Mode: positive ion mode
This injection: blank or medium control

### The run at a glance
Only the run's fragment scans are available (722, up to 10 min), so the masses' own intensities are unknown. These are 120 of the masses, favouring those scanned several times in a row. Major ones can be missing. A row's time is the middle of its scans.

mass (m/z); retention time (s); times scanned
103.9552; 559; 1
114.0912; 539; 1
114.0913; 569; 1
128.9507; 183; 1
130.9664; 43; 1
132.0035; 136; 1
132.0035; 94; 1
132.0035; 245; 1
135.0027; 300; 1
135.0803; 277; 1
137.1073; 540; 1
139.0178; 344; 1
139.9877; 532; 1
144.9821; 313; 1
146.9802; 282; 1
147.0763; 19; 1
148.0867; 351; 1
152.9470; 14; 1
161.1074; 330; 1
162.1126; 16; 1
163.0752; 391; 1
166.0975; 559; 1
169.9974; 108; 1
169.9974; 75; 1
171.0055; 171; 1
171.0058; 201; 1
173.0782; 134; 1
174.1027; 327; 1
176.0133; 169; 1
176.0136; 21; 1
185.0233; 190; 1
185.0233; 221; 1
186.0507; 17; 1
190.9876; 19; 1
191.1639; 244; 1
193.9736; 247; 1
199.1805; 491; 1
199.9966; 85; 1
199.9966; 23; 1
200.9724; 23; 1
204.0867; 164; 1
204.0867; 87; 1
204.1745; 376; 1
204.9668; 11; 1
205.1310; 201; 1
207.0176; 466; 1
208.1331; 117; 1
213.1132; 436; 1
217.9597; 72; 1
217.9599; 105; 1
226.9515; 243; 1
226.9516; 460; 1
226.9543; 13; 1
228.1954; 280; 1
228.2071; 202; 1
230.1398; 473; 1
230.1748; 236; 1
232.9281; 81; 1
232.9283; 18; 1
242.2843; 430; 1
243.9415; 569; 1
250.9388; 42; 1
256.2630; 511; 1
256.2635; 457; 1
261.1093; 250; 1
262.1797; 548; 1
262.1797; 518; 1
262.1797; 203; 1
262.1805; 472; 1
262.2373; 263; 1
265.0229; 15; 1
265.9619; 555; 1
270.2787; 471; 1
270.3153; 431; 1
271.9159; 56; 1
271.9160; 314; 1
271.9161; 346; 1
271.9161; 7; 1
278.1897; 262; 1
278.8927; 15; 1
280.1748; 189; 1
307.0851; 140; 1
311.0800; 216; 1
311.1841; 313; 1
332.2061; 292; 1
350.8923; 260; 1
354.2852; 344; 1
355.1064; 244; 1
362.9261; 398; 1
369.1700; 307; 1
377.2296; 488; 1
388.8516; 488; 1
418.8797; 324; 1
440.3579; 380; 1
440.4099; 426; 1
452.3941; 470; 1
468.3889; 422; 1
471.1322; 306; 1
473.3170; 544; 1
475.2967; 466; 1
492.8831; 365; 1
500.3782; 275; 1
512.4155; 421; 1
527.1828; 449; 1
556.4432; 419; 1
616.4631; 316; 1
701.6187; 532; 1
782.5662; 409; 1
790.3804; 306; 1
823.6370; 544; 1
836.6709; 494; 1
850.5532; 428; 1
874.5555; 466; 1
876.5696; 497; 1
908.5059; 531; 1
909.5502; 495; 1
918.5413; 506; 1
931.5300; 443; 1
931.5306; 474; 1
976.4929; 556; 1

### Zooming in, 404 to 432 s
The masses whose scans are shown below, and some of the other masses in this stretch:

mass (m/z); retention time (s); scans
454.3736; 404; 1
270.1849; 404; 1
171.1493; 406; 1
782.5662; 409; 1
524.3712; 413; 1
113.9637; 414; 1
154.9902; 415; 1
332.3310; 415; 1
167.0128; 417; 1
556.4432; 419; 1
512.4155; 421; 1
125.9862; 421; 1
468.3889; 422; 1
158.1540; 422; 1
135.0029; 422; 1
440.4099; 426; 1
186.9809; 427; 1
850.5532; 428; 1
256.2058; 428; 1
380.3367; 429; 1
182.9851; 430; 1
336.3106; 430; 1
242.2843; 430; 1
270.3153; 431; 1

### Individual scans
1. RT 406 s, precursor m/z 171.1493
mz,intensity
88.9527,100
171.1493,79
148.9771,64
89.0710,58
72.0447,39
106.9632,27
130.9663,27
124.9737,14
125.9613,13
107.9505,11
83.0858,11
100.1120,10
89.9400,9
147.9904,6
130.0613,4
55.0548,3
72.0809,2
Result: Ion C9H19N2O+, likely [M+H]+ of C9H18N2O; structure open. Much of the strong signal is not assigned to this ion.

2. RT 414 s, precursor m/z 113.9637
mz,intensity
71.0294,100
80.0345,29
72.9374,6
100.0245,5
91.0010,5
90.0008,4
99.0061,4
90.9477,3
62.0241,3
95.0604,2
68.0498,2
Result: Probably not a sample metabolite as such: iron adduct ion, FeC2H4NO+. A better scan would help confirm this.

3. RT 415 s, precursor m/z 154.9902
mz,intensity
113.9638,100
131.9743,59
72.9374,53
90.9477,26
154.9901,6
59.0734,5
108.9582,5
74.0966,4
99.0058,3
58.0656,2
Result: Reads as inorganic or metal-containing ion.

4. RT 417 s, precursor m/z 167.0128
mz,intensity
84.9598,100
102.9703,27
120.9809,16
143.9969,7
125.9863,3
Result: Reads as inorganic or metal-containing ion.

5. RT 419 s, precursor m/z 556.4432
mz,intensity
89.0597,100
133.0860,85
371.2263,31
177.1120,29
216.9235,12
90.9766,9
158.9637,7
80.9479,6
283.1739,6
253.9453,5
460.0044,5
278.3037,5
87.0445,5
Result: [M+NH4]+ of C28H58O9; probably Octaethylene glycol monododecyl ether, CCCCCCCCCCCCOCCOCCOCCOCCOCCOCCOCCOCCO or a near isomer.
Peak formulas, by exact mass:
m/z 371.2263 C16H35O9+
m/z 177.1120 C8H17O4+
m/z 133.0860 C6H13O3+
m/z 89.0597 C4H9O2+
m/z 87.0445 C4H7O2+

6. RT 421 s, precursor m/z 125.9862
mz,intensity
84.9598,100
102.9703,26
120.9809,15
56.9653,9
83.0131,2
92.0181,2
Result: Probably not a sample metabolite as such: calcium adduct ion, CaC3H4NO2+.

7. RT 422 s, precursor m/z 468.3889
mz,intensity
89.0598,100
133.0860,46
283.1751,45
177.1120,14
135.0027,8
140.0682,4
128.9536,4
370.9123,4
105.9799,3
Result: Ion C24H54NO7+, likely [M+NH4]+ of C24H50O7; structure open.
Peak formulas, by exact mass:
m/z 283.1751 C12H27O7+
Candidates for C24H50O7 [M+NH4]+, with the chance of each:
Hexaethylene glycol monododecyl ether, CCCCCCCCCCCCOCCOCCOCCOCCOCCOCCO, p=14%
CCCCCCCCCCC(C)OCCOCCOCCOCCOCCOCCO (in silico), p=10%
CC(C)CC(C)CC(CC(C)C)OCCOCCOCCOCCOCCOCCO, p=5%
something else, p=71%

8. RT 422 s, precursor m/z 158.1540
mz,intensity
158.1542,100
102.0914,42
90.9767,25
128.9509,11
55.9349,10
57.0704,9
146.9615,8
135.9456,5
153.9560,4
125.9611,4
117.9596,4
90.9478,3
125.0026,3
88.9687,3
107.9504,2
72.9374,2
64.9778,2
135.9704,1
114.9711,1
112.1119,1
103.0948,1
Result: Ion C9H20NO+, likely [M+H]+ of C9H19NO; structure open.

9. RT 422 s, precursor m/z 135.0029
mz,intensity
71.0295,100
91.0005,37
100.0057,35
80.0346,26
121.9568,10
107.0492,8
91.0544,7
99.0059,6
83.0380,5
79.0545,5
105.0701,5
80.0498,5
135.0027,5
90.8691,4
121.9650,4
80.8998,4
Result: Unknown.

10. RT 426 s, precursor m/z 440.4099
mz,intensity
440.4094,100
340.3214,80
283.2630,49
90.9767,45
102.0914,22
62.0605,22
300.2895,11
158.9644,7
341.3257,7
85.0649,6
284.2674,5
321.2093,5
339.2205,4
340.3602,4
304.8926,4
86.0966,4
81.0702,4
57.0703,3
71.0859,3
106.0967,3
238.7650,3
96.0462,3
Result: Ion C27H54NO3+, likely [M+H]+ of C27H53NO3; structure open.
Peak formulas, by exact mass:
m/z 440.4094 precursor
m/z 340.3214 C21H42NO2+
m/z 300.2895 C18H38NO2+
m/z 283.2630 C18H35O2+
m/z 102.0914 C5H12NO+
m/z 86.0966 C5H12N+
m/z 85.0649 C5H9O+
m/z 81.0702 C6H9+
m/z 62.0605 C2H8NO+
Candidates for C27H53NO3 [M+H]+, with the chance of each:
CCCCCCCCCCCCCCCC(=O)OCCN1C(C)(C)CC(O)CC1(C)C (in silico), p=13%
something else, p=87%

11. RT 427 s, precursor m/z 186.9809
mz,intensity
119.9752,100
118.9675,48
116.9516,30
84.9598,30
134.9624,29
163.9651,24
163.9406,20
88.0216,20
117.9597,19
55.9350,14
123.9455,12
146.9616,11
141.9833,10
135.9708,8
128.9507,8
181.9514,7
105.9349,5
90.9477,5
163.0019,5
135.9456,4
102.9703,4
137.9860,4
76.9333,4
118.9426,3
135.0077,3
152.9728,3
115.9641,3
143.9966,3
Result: Reads as inorganic or metal-containing ion.

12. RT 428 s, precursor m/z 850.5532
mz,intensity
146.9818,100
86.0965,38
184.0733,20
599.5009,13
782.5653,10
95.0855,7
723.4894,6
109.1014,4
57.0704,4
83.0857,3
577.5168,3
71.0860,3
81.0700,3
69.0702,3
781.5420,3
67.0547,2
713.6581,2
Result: No annotation.

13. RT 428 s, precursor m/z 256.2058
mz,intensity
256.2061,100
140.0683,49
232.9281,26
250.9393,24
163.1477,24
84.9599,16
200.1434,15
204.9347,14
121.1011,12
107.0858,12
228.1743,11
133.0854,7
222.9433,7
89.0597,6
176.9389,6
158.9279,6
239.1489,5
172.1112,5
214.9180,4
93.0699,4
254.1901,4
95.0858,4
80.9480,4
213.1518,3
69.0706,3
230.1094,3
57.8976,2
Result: Ion formula probably C18H26N+. A better scan would help confirm this.

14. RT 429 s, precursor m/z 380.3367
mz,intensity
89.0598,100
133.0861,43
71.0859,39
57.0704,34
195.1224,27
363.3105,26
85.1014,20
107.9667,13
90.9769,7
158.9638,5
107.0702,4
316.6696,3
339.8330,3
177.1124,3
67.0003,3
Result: Tentatively 3,6,9,12-Tetraoxatetracosan-1-ol, CCCCCCCCCCCCOCCOCCOCCOCCO or a related isomer (C20H42O5, [M+NH4]+). Class: Organooxygen compounds.
Peak formulas, by exact mass:
m/z 363.3105 C20H43O5+ loss of NH3
m/z 195.1224 C8H19O5+
m/z 107.0702 C4H11O3+
m/z 85.1014 C6H13+
m/z 71.0859 C5H11+
m/z 57.0704 C4H9+

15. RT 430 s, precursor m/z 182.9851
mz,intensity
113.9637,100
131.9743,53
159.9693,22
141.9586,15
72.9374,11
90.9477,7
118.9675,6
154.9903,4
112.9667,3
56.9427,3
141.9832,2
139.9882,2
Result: Reads as inorganic or metal-containing ion.

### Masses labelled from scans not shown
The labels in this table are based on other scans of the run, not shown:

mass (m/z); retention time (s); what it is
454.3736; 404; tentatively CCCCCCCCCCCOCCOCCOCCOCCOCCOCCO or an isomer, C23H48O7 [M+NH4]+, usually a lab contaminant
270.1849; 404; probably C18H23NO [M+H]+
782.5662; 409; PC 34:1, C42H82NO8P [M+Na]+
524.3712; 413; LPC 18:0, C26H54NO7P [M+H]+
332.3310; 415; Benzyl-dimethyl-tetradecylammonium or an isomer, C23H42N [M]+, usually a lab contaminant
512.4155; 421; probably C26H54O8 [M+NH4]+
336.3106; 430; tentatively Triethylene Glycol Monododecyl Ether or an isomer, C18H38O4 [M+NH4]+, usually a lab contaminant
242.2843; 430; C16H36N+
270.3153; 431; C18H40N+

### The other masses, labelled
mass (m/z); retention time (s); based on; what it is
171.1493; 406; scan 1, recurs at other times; probably C9H18N2O [M+H]+ (the spectrum may be mixed) (perhaps background, or a peak's tail)
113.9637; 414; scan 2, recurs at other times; probably an iron adduct ion (perhaps background, or a peak's tail)
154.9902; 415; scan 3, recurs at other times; probably an inorganic or metal-containing ion (perhaps background, or a peak's tail)
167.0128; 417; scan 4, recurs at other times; probably an inorganic or metal-containing ion (perhaps background, or a peak's tail)
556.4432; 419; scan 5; likely Octaethylene glycol monododecyl ether or an isomer, C28H58O9 [M+NH4]+, usually a lab contaminant
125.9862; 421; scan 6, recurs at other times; probably a calcium adduct ion (perhaps background, or a peak's tail)
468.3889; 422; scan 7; probably C24H50O7 [M+NH4]+
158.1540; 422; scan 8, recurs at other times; probably C9H19NO [M+H]+ (perhaps background, or a peak's tail)
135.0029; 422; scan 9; unknown
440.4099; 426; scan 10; probably C27H53NO3 [M+H]+
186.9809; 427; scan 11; probably an inorganic or metal-containing ion
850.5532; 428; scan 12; unknown
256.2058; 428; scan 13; tentatively C18H26N+
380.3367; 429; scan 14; tentatively 3,6,9,12-Tetraoxatetracosan-1-ol or an isomer, C20H42O5 [M+NH4]+, usually a lab contaminant
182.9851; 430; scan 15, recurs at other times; probably an inorganic or metal-containing ion (perhaps background, or a peak's tail)